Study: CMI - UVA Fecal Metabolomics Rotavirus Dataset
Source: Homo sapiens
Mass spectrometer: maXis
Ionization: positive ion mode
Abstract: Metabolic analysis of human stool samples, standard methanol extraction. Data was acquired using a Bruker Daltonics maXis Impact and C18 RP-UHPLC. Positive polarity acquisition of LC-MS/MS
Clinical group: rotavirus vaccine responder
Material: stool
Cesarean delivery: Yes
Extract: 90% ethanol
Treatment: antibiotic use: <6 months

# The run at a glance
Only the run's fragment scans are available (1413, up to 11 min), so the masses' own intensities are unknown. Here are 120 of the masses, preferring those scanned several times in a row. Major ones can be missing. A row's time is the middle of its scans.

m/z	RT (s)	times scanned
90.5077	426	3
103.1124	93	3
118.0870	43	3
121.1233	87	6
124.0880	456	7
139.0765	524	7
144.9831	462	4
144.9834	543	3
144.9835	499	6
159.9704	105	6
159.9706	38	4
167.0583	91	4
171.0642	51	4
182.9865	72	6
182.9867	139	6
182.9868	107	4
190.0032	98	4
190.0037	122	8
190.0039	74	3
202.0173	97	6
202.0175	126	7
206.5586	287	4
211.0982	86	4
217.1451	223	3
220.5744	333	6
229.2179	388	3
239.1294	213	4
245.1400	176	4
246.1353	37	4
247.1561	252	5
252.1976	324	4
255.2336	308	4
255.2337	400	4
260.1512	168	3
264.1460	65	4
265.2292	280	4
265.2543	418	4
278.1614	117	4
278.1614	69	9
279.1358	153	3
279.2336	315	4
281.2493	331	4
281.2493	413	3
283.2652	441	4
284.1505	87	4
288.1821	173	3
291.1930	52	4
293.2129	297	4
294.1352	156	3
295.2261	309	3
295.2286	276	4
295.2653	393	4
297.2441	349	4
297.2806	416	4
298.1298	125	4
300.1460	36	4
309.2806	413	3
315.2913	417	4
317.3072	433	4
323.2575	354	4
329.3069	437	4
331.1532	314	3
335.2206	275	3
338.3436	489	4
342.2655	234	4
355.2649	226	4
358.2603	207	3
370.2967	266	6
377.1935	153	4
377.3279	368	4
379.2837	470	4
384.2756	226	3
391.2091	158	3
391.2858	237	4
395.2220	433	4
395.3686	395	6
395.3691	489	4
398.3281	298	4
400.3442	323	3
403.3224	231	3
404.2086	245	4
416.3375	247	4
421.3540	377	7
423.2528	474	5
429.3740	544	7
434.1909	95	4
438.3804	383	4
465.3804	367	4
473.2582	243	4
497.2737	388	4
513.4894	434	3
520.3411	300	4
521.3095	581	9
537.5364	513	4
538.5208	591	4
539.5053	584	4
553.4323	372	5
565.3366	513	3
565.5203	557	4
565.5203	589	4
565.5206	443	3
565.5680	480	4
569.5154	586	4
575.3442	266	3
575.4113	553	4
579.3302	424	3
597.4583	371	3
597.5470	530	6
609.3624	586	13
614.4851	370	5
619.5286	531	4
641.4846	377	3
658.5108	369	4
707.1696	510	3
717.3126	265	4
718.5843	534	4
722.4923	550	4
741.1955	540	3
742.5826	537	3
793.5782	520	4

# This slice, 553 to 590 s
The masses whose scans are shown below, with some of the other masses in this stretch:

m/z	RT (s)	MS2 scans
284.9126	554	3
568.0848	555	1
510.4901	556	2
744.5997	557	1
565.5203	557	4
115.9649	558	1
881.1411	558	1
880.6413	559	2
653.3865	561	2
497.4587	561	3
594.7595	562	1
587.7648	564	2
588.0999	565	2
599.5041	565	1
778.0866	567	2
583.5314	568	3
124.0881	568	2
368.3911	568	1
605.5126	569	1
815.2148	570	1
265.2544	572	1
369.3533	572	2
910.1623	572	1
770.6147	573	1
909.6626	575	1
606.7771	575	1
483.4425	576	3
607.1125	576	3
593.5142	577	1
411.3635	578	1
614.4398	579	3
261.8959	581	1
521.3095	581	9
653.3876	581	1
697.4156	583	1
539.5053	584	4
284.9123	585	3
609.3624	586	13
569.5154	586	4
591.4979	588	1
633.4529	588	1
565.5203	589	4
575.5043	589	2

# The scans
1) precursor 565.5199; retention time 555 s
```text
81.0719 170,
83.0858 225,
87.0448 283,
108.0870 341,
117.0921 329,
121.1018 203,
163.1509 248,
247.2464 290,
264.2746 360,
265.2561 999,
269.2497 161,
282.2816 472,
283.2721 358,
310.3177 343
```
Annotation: Composition C36H69O4+; not identified further. A better scan would help confirm this.

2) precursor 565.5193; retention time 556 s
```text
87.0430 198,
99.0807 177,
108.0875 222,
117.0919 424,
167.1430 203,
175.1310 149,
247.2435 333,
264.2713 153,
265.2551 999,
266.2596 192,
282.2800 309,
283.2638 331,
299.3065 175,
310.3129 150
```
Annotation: Tentative composition C36H69O4+. Estimated probability 0.80. Class: Fatty Acyls.
Annotated peaks: m/z 99.0807 C6H11O+ | m/z 117.0919 C6H13O2+ | m/z 167.1430 C11H19O+ | m/z 247.2435 C18H31+ | m/z 265.2551 C18H33O+ | m/z 283.2638 C18H35O2+

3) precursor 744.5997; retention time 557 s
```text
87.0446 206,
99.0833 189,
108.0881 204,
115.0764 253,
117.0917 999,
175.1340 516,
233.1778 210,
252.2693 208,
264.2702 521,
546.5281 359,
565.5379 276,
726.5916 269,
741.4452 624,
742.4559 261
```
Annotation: Likely formula C42H81NO9 ([M+H]+, ion C42H82NO9+). Estimated probability 0.97.
Annotated peaks: m/z 87.0446 C4H7O2+ | m/z 115.0764 C6H11O2+ | m/z 117.0917 C6H13O2+ | m/z 175.1340 C9H19O3+ | m/z 233.1778 C12H25O4+ | m/z 252.2693 C17H34N+ | m/z 264.2702 C18H34N+ | m/z 546.5281 C36H68NO2+ | m/z 565.5379 C40H69O+ | m/z 726.5916 C42H80NO8+ (loss of H2O)

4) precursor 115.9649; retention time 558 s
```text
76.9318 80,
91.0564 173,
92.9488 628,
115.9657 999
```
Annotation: Likely inorganic or metal-containing ion. A better scan would help confirm this. Estimated probability 0.75.

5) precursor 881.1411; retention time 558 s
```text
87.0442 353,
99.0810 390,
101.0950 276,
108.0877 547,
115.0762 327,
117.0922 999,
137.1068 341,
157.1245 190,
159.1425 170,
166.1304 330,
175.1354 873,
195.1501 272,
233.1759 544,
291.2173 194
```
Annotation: Low-mass fragments fit 157.1245 C9H17O2+, 87.0442 C4H7O2+.

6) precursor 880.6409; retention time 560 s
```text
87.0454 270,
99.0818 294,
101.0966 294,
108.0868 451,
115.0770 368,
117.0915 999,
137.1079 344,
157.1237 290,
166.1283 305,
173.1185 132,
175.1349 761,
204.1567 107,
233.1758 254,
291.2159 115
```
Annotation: Low-mass fragments fit 115.0770 C6H11O2+, 87.0454 C4H7O2+.

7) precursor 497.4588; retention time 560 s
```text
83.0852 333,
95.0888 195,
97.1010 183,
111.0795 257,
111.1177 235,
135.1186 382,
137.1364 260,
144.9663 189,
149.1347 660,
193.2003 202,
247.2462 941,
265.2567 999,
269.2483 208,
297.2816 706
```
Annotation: Tentative composition C31H61O4+. Some main peaks are unassigned, so the spectrum may be mixed.

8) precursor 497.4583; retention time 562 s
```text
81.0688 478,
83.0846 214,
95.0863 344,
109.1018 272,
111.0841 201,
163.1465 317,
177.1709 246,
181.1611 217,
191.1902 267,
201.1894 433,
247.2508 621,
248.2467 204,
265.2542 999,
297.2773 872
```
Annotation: Tentative composition C31H61O4+. A better scan would help confirm this.

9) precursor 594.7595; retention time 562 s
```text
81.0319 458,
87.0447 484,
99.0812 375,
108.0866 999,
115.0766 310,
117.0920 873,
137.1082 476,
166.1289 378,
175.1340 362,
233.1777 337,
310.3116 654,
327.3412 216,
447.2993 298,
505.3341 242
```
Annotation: Low-mass fragments fit 137.1082 C8H13N2+, 87.0447 C4H7O2+.

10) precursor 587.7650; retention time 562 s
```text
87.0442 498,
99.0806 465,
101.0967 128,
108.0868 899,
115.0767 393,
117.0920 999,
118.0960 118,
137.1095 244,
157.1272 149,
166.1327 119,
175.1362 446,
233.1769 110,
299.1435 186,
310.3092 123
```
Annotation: Low-mass fragments fit 137.1095 C8H13N2+, 87.0442 C4H7O2+.

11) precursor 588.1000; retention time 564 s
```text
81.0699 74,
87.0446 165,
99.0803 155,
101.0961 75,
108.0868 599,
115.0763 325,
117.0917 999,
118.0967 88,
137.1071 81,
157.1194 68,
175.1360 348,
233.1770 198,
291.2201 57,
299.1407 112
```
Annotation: Low-mass fragments fit 87.0446 C4H7O2+.

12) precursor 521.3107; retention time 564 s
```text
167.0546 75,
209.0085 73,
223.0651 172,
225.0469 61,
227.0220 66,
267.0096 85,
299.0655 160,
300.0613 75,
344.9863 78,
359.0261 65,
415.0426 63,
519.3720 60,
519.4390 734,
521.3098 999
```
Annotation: Likely siloxane background ion. A better scan would help confirm this. Estimated probability 0.93.

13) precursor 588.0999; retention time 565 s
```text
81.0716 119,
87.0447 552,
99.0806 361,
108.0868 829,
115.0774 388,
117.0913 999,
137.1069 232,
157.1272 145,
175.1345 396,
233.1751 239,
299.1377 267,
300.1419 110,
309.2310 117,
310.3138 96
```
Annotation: Low-mass fragments fit 115.0774 C6H11O2+, 87.0447 C4H7O2+, 81.0716 C6H9+.

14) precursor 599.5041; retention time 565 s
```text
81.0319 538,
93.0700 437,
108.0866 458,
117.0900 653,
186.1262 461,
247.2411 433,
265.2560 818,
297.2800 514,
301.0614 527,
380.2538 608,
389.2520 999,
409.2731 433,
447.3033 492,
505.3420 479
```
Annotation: Unknown.

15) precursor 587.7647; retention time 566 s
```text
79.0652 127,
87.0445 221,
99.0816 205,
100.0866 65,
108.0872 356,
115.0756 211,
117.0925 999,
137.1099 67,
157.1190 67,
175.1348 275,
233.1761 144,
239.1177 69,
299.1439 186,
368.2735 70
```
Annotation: Low-mass fragments fit 87.0445 C4H7O2+.

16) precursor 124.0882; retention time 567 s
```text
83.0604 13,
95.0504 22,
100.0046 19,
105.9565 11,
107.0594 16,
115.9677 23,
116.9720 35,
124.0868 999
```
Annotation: Tentative composition C6H10N3+.

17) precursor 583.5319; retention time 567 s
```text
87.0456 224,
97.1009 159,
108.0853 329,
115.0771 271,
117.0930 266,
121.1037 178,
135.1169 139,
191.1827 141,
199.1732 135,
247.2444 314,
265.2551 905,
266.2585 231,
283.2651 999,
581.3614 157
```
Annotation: [M+H]+ of C36H70O5; a weak lead is 12-(12-hydroxyoctadecanoyloxy)octadecanoic acid, CCCCCCC(O)CCCCCCCCCCC(=O)OC(CCCCCC)CCCCCCCCCCC(=O)O or something close to it. Estimated probability 0.51.
Structure candidates for C36H70O5 [M+H]+, most likely first: 12-(12-hydroxyoctadecanoyloxy)octadecanoic acid, CCCCCCC(O)CCCCCCCCCCC(=O)OC(CCCCCC)CCCCCCCCCCC(=O)O (30%) | 12-(7-hydroxyoctadecanoyloxy)octadecanoic acid, CCCCCCCCCCCC(O)CCCCCC(=O)OC(CCCCCC)CCCCCCCCCCC(=O)O (11%) | 12-hydroxyoctadecanoyl 12-hydroxyoctadecanoate, CCCCCCC(O)CCCCCCCCCCC(=O)OC(=O)CCCCCCCCCCC(O)CCCCCC (5%) | 4-(12-hydroxyoctadecanoyloxy)octadecanoic acid, CCCCCCCCCCCCCCC(CCC(=O)O)OC(=O)CCCCCCCCCCC(O)CCCCCC (5%) | 17-(17-carboxyheptadecan-2-yloxy)octadecanoic acid, CC(CCCCCCCCCCCCCCCC(=O)O)OC(C)CCCCCCCCCCCCCCCC(=O)O (4%) | not listed (45%)
Annotated peaks: m/z 87.0456 C4H7O2+ | m/z 97.1009 C7H13+ | m/z 115.0771 C6H11O2+ | m/z 117.0930 C6H13O2+ | m/z 135.1169 C10H15+ | m/z 247.2444 C18H31+ | m/z 265.2551 C18H33O+ | m/z 283.2651 C18H35O2+

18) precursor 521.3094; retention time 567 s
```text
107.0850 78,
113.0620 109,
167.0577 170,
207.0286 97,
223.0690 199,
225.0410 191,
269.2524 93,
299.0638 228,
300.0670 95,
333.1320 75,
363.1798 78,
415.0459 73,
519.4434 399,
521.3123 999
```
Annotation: Likely siloxane background ion. A better scan would help confirm this. Estimated probability 0.92.

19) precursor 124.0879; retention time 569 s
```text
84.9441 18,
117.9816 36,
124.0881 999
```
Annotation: Tentative composition C6H10N3+. A better scan would help confirm this.

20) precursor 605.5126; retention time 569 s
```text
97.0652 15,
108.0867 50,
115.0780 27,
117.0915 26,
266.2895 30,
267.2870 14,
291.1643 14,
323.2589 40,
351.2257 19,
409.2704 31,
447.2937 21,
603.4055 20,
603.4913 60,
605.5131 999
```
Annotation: Appears at about the same time as scan 17, and the two masses fit one molecule, C36H70O5, as [M+H]+ there and [M+Na]+ here. So this ion is probably C36H70NaO5+.

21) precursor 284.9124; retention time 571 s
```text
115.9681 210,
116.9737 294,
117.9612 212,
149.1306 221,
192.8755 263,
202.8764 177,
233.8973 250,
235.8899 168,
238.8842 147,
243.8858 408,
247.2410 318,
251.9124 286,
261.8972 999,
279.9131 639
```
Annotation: Likely inorganic or metal-containing ion. A better scan would help confirm this. Estimated probability 0.78.

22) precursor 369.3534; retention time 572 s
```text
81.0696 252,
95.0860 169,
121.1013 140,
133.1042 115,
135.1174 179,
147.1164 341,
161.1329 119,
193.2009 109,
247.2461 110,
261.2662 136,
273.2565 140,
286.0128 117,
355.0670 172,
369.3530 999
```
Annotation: Tentative composition C27H45+.

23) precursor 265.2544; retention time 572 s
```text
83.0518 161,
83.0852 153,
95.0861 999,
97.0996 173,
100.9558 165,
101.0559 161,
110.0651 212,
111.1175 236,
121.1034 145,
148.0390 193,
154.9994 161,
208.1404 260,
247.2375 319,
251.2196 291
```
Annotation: Composition C18H33O+; not identified further. Possibly formed in the source. Some main peaks are unassigned, so the spectrum may be mixed.

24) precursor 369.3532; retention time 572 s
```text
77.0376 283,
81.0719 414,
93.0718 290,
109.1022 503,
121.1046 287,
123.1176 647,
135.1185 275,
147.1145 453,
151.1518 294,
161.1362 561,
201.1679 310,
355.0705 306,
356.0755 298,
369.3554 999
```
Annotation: Composition C27H45+; not identified further. Some main peaks are unassigned, so the spectrum may be mixed.

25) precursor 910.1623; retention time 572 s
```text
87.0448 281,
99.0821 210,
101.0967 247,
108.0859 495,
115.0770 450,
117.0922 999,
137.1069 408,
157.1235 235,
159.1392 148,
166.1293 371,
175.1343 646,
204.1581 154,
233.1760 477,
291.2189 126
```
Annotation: Low-mass fragments fit 115.0770 C6H11O2+, 99.0821 C6H11O+, 87.0448 C4H7O2+.

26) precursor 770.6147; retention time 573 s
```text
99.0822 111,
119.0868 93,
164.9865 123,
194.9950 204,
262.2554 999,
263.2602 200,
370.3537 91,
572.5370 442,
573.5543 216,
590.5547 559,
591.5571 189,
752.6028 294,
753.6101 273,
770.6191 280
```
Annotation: Likely formula C44H83NO9 ([M+H]+, ion C44H84NO9+). Estimated probability 0.91. Class: Sphingolipids.
Annotated peaks: m/z 99.0822 C6H11O+ | m/z 119.0868 C9H11+ | m/z 262.2554 C18H32N+ | m/z 590.5547 C38H72NO3+ | m/z 752.6028 C44H82NO8+ (loss of H2O) | m/z 770.6191 C44H84NO9+ precursor

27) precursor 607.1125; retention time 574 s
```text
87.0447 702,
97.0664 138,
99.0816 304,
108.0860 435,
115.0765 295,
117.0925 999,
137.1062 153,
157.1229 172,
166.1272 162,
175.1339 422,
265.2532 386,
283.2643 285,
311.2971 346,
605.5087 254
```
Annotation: Low-mass fragments fit 97.0664 C6H9O+, 87.0447 C4H7O2+.

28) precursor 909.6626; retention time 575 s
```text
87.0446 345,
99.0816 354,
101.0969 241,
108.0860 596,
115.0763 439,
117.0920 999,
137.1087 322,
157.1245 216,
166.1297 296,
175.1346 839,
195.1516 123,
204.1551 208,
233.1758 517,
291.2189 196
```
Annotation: Low-mass fragments fit 157.1245 C9H17O2+, 137.1087 C8H13N2+, 87.0446 C4H7O2+.

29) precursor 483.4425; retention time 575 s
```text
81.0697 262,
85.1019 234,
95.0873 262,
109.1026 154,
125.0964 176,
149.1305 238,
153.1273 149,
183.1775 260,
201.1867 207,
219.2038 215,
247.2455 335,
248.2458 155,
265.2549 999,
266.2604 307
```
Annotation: Likely formula C30H58O4 ([M+H]+, ion C30H59O4+). Estimated probability 0.74. Class: Fatty Acyls.
Structure candidates for C30H58O4 [M+H]+, most likely first: 14-dodecanoyloxyoctadecanoic acid, CCCCCCCCCCCC(=O)OC(CCCC)CCCCCCCCCCCCC(=O)O (15%) | 15-dodecanoyloxyoctadecanoic acid, CCCCCCCCCCCC(=O)OC(CCC)CCCCCCCCCCCCCC(=O)O (11%) | 2-dodecanoyloxyoctadecanoic acid, CCCCCCCCCCCCCCCCC(OC(=O)CCCCCCCCCCC)C(=O)O (11%) | 11-dodecanoyloxyoctadecanoic acid, CCCCCCCCCCCC(=O)OC(CCCCCCC)CCCCCCCCCC(=O)O (6%) | 13-dodecanoyloxyoctadecanoic acid, CCCCCCCCCCCC(=O)OC(CCCCC)CCCCCCCCCCCC(=O)O (5%) | not listed (52%)
Annotated peaks: m/z 81.0697 C6H9+ | m/z 85.1019 C6H13+ | m/z 95.0873 C7H11+ | m/z 109.1026 C8H13+ | m/z 125.0964 C8H13O+ | m/z 153.1273 C10H17O+ | m/z 201.1867 C12H25O2+ | m/z 247.2455 C18H31+ | m/z 265.2549 C18H33O+

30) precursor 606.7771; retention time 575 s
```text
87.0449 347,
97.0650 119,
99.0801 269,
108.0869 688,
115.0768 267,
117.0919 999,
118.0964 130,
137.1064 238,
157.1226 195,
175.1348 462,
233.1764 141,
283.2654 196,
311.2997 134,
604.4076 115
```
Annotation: Low-mass fragments fit 87.0449 C4H7O2+.

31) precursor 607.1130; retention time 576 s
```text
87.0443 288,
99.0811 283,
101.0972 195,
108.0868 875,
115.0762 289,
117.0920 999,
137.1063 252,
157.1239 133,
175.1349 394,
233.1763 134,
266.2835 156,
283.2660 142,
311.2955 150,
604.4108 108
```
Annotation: Low-mass fragments fit 87.0443 C4H7O2+.

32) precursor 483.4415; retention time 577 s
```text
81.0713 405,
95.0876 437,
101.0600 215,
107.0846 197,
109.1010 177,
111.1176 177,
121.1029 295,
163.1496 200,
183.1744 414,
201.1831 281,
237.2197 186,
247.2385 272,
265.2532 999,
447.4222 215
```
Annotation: Likely formula C30H58O4 ([M+H]+, ion C30H59O4+). A better scan would help confirm this. Estimated probability 0.77.
Structure candidates for C30H58O4 [M+H]+, most likely first: 4-dodecanoyloxyoctadecanoic acid, CCCCCCCCCCCCCCC(CCC(=O)O)OC(=O)CCCCCCCCCCC (15%) | 5-dodecanoyloxyoctadecanoic acid, CCCCCCCCCCCCCC(CCCC(=O)O)OC(=O)CCCCCCCCCCC (8%) | FAHFA 30:0, CCCCCCCCCCCC(=O)OC(CCCCCCCCC)CCCCCCCC(=O)O (6%) | 8-dodecanoyloxyoctadecanoic acid, CCCCCCCCCCCC(=O)OC(CCCCCCCCCC)CCCCCCC(=O)O (4%) | 10-dodecanoyloxyoctadecanoic acid, CCCCCCCCCCCC(=O)OC(CCCCCCCC)CCCCCCCCC(=O)O (3%) | not listed (64%)
Annotated peaks: m/z 81.0713 C6H9+ | m/z 101.0600 C5H9O2+ | m/z 109.1010 C8H13+ | m/z 111.1176 C8H15+ | m/z 121.1029 C9H13+ | m/z 163.1496 C12H19+ | m/z 183.1744 C12H23O+ | m/z 265.2532 C18H33O+ | m/z 447.4222 C30H55O2+ (loss of 2 H2O)

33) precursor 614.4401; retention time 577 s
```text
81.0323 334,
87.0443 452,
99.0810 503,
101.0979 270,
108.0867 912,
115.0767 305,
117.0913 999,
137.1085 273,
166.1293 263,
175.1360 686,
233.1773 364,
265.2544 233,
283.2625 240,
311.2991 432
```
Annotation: Low-mass fragments fit 137.1085 C8H13N2+, 101.0979 C6H13O+, 87.0443 C4H7O2+.

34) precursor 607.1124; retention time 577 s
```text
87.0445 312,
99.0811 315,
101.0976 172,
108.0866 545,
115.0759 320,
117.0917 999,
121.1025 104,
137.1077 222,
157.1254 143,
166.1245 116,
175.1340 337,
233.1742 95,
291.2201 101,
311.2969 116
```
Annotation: Low-mass fragments fit 121.1025 C9H13+, 101.0976 C6H13O+, 87.0445 C4H7O2+.

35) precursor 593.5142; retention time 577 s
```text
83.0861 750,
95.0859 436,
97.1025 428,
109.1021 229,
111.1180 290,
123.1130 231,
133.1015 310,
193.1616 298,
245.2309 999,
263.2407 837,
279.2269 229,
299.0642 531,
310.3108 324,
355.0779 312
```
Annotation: Low-mass fragments fit 111.1180 C8H15+, 109.1021 C8H13+, 97.1025 C7H13+, 95.0859 C7H11+, 83.0861 C6H11+.

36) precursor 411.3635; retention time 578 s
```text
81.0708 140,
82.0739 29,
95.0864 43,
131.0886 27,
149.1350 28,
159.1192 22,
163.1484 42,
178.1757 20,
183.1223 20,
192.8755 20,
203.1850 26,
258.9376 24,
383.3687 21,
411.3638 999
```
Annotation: Tentative composition C29H47O+. Estimated probability 0.87.
Structure candidates for C29H46O [M+H]+, most likely first: C=C(C(C)C)C1CC1C(C)C1CCC2C3CC=C4CC(O)CCC4(C)C3CCC12C (14%) | CC(C)=C1C(C)C1CC(C)C1CCC2C3CC=C4CC(O)CCC4(C)C3CCC12C (8%) | isocalysterol, CC1=C(CC(C)C2CCC3C4CC=C5CC(O)CCC5(C)C4CCC23C)C1C(C)C (6%) | Calysterol, CC(C)C1=C(CC(C)C2CCC3C4CC=C5CC(O)CCC5(C)C4CCC23C)C1C (6%) | CC1=C(C(C)C)C1CC(C)C1CCC2C3CC=C4CC(O)CCC4(C)C3CCC12C (4%) | not listed (62%)
Annotated peaks: m/z 81.0708 C6H9+ | m/z 95.0864 C7H11+ | m/z 159.1192 C12H15+ | m/z 163.1484 C12H19+ | m/z 383.3687 C28H47+ (loss of CO) | m/z 411.3638 C29H47O+ precursor

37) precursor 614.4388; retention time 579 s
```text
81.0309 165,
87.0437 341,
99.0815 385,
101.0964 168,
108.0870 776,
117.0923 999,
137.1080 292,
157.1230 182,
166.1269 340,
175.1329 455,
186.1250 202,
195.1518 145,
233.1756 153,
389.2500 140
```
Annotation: Low-mass fragments fit 137.1080 C8H13N2+, 87.0437 C4H7O2+.

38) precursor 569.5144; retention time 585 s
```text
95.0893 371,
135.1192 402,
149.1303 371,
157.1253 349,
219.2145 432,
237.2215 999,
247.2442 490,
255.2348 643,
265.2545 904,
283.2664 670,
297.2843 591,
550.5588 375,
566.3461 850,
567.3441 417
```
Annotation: Composition C35H69O5+; not identified further. A better scan would help confirm this.

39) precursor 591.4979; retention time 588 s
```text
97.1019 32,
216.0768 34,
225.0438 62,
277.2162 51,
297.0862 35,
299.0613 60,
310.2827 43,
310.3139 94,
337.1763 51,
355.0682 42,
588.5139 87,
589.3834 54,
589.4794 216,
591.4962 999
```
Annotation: Tentative composition C35H68NaO5+. This ion alone may not settle the call.

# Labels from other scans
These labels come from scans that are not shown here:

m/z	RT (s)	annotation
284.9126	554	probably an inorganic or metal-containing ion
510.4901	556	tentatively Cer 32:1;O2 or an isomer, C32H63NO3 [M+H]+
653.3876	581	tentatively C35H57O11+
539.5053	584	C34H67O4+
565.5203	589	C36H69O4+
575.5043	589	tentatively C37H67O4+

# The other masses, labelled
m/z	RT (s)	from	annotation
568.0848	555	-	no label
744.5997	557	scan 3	probably C42H81NO9 [M+H]+
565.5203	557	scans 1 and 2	probably C36H69O4+
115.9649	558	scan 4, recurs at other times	probably an inorganic or metal-containing ion (perhaps background, or a peak's tail)
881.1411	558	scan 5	no label
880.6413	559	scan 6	no label
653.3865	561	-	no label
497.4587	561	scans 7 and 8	tentatively C31H61O4+ (the spectrum may be mixed)
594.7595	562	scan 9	no label
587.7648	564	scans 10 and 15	no label
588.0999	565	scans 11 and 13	no label
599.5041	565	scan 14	no label
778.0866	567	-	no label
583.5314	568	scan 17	tentatively 12-(12-hydroxyoctadecanoyloxy)octadecanoic acid or an isomer, C36H70O5 [M+H]+, usually a lab contaminant
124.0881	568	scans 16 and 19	tentatively C6H10N3+
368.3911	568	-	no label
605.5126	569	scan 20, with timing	probably [M+Na]+ of the molecule that gives 583.5314 (C36H70O5), usually a lab contaminant
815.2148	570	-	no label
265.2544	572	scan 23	probably C18H33O+ (the spectrum may be mixed)
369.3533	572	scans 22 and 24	tentatively C27H45+
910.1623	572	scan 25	no label
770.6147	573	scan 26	probably C44H83NO9 [M+H]+
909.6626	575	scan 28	no label
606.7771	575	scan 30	no label
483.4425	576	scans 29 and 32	probably C30H58O4 [M+H]+
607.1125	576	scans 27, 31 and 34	no label
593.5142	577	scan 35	no label
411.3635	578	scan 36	tentatively C29H47O+
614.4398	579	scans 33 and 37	no label
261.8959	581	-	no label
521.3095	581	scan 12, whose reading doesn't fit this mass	no label
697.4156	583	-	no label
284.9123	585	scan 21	probably an inorganic or metal-containing ion
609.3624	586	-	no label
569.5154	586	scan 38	probably C35H69O5+
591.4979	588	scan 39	tentatively C35H68NaO5+
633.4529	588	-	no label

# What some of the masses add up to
- At 568 s, 2 masses probably come from one molecule, tentatively 12-(12-hydroxyoctadecanoyloxy)octadecanoic acid or an isomer (C36H70O5), usually a lab contaminant: 583.5314 [M+H]+ and 605.5126 [M+Na]+.